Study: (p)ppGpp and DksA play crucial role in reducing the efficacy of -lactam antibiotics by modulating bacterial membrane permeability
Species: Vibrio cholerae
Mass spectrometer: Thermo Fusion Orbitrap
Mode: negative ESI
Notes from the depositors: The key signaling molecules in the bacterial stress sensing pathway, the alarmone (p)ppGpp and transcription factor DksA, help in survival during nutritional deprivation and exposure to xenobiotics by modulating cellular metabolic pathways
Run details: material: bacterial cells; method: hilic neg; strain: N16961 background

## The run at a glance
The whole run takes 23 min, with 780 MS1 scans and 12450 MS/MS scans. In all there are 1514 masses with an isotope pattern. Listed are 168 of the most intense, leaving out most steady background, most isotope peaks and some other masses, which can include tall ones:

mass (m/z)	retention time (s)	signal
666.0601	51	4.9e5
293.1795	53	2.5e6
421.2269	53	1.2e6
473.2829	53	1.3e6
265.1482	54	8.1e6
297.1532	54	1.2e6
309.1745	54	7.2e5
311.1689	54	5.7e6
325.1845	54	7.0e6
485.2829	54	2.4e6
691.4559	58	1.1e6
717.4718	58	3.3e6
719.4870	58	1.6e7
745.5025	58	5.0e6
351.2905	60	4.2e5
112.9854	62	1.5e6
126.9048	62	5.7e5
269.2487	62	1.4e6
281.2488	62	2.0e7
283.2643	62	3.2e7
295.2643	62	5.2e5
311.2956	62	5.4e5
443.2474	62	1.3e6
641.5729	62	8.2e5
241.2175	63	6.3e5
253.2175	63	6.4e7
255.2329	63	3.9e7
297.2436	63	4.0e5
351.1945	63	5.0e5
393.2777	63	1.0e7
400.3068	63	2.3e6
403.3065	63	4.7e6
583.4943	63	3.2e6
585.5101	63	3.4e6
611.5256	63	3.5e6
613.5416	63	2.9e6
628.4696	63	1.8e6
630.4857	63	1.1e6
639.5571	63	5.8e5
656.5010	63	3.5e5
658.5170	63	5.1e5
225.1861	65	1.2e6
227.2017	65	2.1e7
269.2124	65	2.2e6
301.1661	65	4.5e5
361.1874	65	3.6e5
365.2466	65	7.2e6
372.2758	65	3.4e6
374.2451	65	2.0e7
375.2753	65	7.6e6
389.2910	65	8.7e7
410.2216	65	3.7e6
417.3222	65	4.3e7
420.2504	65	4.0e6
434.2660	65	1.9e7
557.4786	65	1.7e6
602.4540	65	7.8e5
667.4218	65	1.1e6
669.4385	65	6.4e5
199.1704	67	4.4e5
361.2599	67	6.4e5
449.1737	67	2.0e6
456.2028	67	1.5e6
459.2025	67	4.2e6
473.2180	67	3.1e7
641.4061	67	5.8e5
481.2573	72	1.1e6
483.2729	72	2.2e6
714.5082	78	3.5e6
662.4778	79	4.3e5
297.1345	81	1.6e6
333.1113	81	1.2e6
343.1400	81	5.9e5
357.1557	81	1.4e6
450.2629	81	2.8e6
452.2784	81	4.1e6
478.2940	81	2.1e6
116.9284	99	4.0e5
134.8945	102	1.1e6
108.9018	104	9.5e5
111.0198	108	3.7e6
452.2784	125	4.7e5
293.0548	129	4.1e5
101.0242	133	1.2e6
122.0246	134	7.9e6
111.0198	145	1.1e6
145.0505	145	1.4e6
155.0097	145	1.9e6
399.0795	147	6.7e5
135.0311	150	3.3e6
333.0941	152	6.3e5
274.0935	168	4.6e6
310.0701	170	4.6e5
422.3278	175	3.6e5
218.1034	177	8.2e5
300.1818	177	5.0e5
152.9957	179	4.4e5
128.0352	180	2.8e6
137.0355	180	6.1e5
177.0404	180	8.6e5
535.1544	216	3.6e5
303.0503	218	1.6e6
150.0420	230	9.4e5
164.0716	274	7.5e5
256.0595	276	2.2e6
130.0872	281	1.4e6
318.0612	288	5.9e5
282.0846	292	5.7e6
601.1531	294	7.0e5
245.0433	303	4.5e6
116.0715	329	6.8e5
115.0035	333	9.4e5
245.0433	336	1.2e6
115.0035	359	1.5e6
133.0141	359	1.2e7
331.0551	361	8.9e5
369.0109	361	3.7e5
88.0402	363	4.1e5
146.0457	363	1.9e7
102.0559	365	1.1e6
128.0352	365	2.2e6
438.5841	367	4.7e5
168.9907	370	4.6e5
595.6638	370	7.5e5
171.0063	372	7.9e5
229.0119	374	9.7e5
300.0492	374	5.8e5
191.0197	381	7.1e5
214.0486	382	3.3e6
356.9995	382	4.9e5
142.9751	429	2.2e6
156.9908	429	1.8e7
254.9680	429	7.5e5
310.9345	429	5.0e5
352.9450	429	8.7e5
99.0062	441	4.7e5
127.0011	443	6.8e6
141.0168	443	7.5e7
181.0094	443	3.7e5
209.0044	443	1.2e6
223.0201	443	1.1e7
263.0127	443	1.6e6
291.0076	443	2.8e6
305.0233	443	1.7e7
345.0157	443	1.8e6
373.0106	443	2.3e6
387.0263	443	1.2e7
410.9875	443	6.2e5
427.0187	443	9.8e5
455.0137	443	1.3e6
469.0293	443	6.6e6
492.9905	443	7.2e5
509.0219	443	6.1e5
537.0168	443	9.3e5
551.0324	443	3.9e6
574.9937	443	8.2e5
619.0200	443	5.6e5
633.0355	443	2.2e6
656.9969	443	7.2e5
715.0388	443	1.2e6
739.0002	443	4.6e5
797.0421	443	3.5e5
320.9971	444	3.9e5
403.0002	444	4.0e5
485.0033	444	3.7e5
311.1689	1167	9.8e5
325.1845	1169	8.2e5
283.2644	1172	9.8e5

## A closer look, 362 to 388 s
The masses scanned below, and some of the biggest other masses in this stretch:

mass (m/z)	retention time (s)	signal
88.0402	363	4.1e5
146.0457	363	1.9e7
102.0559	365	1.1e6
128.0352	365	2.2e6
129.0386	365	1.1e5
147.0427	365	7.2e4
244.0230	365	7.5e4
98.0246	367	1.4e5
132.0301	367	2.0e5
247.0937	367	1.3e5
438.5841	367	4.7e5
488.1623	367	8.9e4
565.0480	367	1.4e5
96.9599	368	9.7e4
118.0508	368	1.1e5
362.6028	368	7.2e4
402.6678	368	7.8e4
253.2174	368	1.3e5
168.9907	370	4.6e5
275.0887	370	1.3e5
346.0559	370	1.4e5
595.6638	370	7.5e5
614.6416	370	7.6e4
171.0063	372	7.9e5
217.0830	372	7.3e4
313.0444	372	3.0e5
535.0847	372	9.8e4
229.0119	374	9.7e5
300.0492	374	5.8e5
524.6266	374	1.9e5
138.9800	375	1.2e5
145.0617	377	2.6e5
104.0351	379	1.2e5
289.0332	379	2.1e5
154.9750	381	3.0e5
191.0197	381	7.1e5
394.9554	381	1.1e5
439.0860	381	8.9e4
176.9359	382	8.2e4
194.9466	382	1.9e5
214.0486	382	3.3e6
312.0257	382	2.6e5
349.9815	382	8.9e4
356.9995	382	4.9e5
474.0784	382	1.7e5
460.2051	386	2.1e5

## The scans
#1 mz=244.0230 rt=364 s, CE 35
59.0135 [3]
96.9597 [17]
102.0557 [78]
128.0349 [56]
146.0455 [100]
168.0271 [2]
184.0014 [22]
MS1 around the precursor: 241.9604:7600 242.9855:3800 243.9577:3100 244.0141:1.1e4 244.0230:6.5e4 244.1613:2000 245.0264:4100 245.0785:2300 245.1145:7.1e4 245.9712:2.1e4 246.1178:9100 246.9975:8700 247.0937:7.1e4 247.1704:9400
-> Best ion formula, uncertain: C5H11NO8P-. (p = 0.72). Likely class: Carboxylic acids and derivatives.
Peak assignments: 102.0557 C4H8NO2-; 128.0349 C5H6NO3-; 146.0455 C5H8NO4-; 184.0014 C3H7NO6P-

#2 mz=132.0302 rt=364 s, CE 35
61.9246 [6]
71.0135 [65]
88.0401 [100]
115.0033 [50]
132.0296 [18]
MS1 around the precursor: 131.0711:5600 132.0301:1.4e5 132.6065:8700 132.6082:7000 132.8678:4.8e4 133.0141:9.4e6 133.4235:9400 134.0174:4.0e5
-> Aspartic acid, NC(CC(=O)O)C(=O)O; C4H7NO4, [M-H]-. No standard was run. (p = 0.97).
Possible structures for C4H7NO4 [M-H]- (probability): Aspartic acid, NC(CC(=O)O)C(=O)O 97%; something else 3%
Peak assignments: 71.0135 C3H3O2-; 88.0401 C3H6NO2-; 115.0033 C4H3O4-; 132.0296 C4H6NO4- (precursor)

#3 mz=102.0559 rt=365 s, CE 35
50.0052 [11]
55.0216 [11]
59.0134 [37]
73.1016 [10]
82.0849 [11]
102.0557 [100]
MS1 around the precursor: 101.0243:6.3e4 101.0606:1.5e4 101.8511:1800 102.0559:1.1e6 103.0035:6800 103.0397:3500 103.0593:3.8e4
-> Best ion formula, uncertain: C4H8NO2-. Possibly formed in the source.

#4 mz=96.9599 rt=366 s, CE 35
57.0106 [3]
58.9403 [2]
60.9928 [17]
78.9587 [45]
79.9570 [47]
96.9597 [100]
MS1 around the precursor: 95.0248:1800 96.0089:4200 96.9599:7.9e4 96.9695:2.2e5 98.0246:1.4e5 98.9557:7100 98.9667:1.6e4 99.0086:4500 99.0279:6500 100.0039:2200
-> Likely inorganic or metal-containing ion. This scan alone may not settle the call. (p = 0.78) The spectrum may be mixed.

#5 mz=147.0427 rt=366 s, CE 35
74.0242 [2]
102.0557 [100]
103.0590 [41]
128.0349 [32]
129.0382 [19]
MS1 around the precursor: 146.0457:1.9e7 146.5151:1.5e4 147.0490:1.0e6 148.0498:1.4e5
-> No confident formula. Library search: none. The spectrum may be mixed.

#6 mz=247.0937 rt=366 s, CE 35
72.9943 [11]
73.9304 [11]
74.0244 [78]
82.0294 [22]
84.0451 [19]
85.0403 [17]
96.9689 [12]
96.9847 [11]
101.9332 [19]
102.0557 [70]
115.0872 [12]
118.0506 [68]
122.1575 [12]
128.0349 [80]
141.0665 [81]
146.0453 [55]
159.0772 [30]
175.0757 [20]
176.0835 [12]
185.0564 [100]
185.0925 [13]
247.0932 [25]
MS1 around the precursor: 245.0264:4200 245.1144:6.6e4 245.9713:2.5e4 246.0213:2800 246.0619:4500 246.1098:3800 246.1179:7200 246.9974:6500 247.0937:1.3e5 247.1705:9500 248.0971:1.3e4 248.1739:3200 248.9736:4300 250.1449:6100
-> Likely formula C9H16N2O6 ([M-H]-, ion C9H15N2O6-). (p = 0.98).
Possible structures for C9H16N2O6 [M-H]- (probability): Thr-Glu, CC(O)C(N)C(=O)NC(CCC(=O)O)C(=O)O 18%; Glu-Thr, CC(O)C(NC(=O)C(N)CCC(=O)O)C(=O)O 12%; something else 70%
Peak assignments: 74.0244 C2H4NO2-; 82.0294 C4H4NO-; 84.0451 C4H6NO-; 85.0403 C3H5N2O-; 102.0557 C4H8NO2-; 115.0872 C5H11N2O-; 118.0506 C4H8NO3-; 128.0349 C5H6NO3-; 141.0665 C6H9N2O2-; 146.0453 C5H8NO4-; 159.0772 C6H11N2O3-; 185.0564 C7H9N2O4-; 185.0925 C8H13N2O3-; 247.0932 C9H15N2O6- (precursor)

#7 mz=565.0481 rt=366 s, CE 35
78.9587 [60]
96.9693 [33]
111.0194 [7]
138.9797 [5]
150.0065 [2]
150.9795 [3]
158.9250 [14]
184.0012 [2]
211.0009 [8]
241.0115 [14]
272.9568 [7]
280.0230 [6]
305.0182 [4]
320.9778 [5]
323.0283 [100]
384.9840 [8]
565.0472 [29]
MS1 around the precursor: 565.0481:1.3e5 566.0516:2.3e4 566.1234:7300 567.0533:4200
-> Uridine diphosphate glucose, C15H24N2O17P2, [M-H]-, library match (level 2). SMILES O=c1nc(O)ccn1C1OC(COP(=O)(O)OP(=O)(O)OC2OC(CO)C(O)C(O)C2O)C(O)C1O No standard was run, so an isomer is possible. (Nucleosides, nucleotides, and analogues > Pyrimidine nucleotides).
Peak assignments: 78.9587 O3P-; 96.9693 H2O4P-; 111.0194 C4H3N2O2-; 138.9797 C2H4O5P-; 150.9795 C3H4O5P-; 211.0009 C5H8O7P-; 241.0115 C6H10O8P-; 320.9778 C6H11O11P2-; 384.9840 C9H11N2O11P2-; 565.0472 C15H23N2O17P2- (precursor)

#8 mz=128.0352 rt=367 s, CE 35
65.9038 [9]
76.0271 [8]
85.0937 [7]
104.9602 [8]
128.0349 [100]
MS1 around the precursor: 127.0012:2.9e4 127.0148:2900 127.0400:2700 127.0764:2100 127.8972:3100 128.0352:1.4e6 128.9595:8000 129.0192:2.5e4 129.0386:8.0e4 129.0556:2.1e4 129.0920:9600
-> Best ion formula, uncertain: C5H6NO3-.

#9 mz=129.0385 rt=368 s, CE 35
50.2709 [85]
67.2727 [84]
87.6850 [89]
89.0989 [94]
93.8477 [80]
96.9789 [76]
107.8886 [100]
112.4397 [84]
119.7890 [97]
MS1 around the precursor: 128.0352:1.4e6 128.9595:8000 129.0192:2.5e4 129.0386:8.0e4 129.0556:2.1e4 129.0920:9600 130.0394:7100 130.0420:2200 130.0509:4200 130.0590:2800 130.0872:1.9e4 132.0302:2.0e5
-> Best ion formula, uncertain: C5H6NO3-. What was isolated is the M+1 isotope of that ion.

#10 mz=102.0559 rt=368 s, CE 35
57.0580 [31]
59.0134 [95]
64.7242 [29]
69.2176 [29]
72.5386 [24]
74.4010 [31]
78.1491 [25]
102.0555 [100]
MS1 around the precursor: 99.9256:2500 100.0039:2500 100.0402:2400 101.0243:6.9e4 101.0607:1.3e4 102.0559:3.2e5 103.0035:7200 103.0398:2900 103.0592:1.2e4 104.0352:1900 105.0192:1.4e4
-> The ion is C4H8NO2-. This scan alone may not settle the call.

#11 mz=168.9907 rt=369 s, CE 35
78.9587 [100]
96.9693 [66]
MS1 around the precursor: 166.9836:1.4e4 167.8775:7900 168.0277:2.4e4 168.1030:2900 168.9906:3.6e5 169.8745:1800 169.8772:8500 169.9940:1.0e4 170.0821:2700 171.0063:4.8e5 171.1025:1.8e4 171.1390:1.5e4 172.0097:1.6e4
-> [M-H]- of C3H7O6P; best candidate, uncertain: Glyceraldehyde 3-phosphate, O=CC(O)COP(=O)(O)O. (p = 0.61).
Possible structures for C3H7O6P [M-H]- (probability): Glyceraldehyde 3-phosphate, O=CC(O)COP(=O)(O)O 61%; something else 39%
Peak assignments: 78.9587 O3P-; 96.9693 H2O4P-

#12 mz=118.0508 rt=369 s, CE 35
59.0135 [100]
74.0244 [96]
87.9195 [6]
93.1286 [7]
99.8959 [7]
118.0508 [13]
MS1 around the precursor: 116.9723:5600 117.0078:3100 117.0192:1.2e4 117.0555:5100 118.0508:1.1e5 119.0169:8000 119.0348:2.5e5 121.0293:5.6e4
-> Appears at about the same time as scan 6, whose fragments include this mass, so it may be a piece formed before the scan. Going by this scan only: Likely formula C4H9NO3 ([M-H]-, ion C4H8NO3-). (p = 0.95).
Possible structures for C4H9NO3 [M-H]- (probability): .gamma.-Amino-.beta.-hydroxybutyric acid, NCC(O)CC(=O)O 26%; 2-(1-hydroxyethoxy)acetamide, CC(O)OCC(N)=O 4%; threonine, CC(O)C(N)C(=O)O 4%; something else 66%
Peak assignments: 59.0135 C2H3O2-; 74.0244 C2H4NO2-; 118.0508 C4H8NO3- (precursor)

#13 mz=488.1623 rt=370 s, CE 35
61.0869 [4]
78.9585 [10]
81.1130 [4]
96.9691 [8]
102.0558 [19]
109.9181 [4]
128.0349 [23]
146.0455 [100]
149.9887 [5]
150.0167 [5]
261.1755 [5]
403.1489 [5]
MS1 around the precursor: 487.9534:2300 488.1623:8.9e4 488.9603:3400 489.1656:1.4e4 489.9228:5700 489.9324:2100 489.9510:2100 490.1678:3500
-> Tentative formulas, best first: C20H31N3O7PS-, score 0.17. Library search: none.

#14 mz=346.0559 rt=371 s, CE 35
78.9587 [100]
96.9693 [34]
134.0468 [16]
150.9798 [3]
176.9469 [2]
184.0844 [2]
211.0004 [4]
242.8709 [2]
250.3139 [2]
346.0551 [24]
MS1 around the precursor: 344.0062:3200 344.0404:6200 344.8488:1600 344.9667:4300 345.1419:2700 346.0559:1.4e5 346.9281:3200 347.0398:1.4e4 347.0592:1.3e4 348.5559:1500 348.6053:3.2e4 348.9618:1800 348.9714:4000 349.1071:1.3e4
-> adenosine 5'-monophosphate, C10H14N5O7P, [M-H]-, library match (level 2). SMILES Nc1ncnc2c1ncn2C1OC(COP(=O)(O)O)C(O)C1O The spectrum does not separate it from 3'-AMP (Nc1ncnc2c1ncn2C1OC(CO)C(OP(=O)(O)O)C1O). Class: Nucleosides, nucleotides, and analogues > Purine nucleotides.
Peak assignments: 78.9587 O3P-; 96.9693 H2O4P-; 134.0468 C5H4N5-; 150.9798 C3H4O5P-; 211.0004 C5H8O7P-; 346.0551 C10H13N5O7P- (precursor)

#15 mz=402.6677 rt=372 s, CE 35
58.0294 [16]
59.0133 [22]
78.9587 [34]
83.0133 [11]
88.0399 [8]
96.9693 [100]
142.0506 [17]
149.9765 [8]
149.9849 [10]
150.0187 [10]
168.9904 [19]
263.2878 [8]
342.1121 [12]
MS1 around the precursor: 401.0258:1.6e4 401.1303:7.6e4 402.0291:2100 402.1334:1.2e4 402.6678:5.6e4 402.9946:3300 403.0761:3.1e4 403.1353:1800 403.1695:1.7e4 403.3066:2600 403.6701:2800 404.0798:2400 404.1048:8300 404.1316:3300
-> Likely multiply charged ion. Another ion of the same compound would help confirm this. (p = 0.90) The spectrum may be mixed.

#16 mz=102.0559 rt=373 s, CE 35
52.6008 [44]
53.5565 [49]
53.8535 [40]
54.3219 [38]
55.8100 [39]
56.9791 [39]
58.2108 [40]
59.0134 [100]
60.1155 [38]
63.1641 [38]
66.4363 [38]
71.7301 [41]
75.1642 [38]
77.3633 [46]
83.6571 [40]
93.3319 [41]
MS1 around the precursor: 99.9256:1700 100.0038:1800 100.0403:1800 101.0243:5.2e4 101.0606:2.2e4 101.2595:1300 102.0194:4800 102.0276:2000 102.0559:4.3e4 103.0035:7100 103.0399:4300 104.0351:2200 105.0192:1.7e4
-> The ion is C4H8NO2-. This scan alone may not settle the call. Much of the strong signal is not assigned to this ion.

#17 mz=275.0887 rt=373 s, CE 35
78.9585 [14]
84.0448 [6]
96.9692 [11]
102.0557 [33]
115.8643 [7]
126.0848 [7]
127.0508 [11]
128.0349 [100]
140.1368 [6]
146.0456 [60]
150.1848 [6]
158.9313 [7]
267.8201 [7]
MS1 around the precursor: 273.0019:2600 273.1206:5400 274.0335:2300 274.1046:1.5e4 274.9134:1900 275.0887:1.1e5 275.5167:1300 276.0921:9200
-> The ion is C10H15N2O7-. (p = 1.00). Likely class: Carboxylic acids and derivatives.
Peak assignments: 84.0448 C4H6NO-; 102.0557 C4H8NO2-; 127.0508 C5H7N2O2-; 128.0349 C5H6NO3-; 146.0456 C5H8NO4-

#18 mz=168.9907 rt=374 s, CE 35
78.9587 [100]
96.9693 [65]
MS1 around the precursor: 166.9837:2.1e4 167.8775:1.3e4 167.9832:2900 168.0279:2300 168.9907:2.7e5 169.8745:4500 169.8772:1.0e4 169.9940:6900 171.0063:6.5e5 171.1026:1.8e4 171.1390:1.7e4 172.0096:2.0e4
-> [M-H]- of C3H7O6P; best candidate, uncertain: Glyceraldehyde 3-phosphate, O=CC(O)COP(=O)(O)O. (p = 0.61).
Possible structures for C3H7O6P [M-H]- (probability): Glyceraldehyde 3-phosphate, O=CC(O)COP(=O)(O)O 61%; something else 39%
Peak assignments: 78.9587 O3P-; 96.9693 H2O4P-

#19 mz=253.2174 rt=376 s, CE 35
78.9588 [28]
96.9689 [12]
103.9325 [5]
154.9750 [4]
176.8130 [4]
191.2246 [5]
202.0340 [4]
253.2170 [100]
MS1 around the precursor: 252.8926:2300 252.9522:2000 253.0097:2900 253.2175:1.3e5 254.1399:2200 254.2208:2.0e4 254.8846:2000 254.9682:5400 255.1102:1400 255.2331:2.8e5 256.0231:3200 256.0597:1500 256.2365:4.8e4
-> Best ion formula, uncertain: C16H29O2-.

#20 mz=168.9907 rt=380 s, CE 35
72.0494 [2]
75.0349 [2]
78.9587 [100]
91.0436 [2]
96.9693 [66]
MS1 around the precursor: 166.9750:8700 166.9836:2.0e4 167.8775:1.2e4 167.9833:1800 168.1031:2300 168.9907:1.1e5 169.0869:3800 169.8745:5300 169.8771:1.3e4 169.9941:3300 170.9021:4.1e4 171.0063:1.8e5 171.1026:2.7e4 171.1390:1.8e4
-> Likely formula C3H7O6P ([M-H]-, ion C3H6O6P-). (p = 0.99).
Possible structures for C3H7O6P [M-H]- (probability): Dihydroxyacetone phosphate, O=C(CO)COP(=O)(O)O 45%; Glyceraldehyde 3-phosphate, O=CC(O)COP(=O)(O)O 22%; 2-phosphonooxypropanoic acid, CC(OP(=O)(O)O)C(=O)O 4%; something else 29%
Peak assignments: 78.9587 O3P-; 96.9693 H2O4P-

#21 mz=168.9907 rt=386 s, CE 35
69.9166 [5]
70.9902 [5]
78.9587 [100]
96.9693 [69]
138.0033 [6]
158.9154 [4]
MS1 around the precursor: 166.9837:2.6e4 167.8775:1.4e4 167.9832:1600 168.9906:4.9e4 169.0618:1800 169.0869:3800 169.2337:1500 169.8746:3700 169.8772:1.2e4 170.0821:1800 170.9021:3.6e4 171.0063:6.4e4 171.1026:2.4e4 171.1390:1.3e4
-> Likely formula C3H7O6P ([M-H]-, ion C3H6O6P-). (p = 0.93).
Possible structures for C3H7O6P [M-H]- (probability): Glyceraldehyde 3-phosphate, O=CC(O)COP(=O)(O)O 20%; something else 80%
Peak assignments: 78.9587 O3P-; 96.9693 H2O4P-

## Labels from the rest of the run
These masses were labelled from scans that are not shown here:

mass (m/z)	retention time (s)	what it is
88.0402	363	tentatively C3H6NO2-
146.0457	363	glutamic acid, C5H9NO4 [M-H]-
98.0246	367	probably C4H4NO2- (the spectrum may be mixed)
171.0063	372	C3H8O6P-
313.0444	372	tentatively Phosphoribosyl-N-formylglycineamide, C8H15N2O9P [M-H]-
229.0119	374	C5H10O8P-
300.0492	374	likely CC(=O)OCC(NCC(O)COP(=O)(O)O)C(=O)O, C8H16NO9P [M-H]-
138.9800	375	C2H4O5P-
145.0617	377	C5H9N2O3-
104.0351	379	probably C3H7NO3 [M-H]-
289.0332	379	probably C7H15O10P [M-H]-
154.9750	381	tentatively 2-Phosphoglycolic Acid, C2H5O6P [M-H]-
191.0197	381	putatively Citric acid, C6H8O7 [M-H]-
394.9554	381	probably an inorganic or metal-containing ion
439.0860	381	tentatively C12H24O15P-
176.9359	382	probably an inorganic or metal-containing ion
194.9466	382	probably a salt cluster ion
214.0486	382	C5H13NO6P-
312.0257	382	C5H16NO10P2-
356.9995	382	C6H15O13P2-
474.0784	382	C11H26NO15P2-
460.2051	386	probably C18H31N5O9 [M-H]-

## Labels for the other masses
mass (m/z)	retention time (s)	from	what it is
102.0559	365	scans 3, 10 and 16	tentatively C4H8NO2-
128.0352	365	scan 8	tentatively C5H6NO3-
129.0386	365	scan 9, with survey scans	probably an isotope peak of 128.0352
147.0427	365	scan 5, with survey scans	probably an isotope peak of 146.0457
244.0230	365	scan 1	tentatively C5H11NO8P-
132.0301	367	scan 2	Aspartic acid, C4H7NO4 [M-H]-
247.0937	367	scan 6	probably C9H16N2O6 [M-H]-
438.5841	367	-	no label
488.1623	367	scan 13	no label
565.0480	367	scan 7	putatively Uridine diphosphate glucose or an isomer, C15H24N2O17P2 [M-H]-
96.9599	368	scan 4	probably an inorganic or metal-containing ion
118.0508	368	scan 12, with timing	C4H8NO3-, probably an in-source fragment of the molecule that gives 247.0937 (C9H16N2O6)
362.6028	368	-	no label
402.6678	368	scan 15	probably a multiply charged ion
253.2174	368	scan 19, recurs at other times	tentatively C16H29O2- (perhaps background, or a peak's tail)
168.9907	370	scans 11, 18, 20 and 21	tentatively Glyceraldehyde 3-phosphate, C3H7O6P [M-H]-
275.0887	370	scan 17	C10H15N2O7-
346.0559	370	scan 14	putatively adenosine 5'-monophosphate or an isomer, C10H14N5O7P [M-H]-
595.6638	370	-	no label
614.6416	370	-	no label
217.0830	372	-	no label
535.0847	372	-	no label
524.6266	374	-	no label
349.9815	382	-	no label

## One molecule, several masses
- At 367 s, 2 masses probably come from one molecule, C9H16N2O6: 247.0937 [M-H]- and 118.0508 fragment.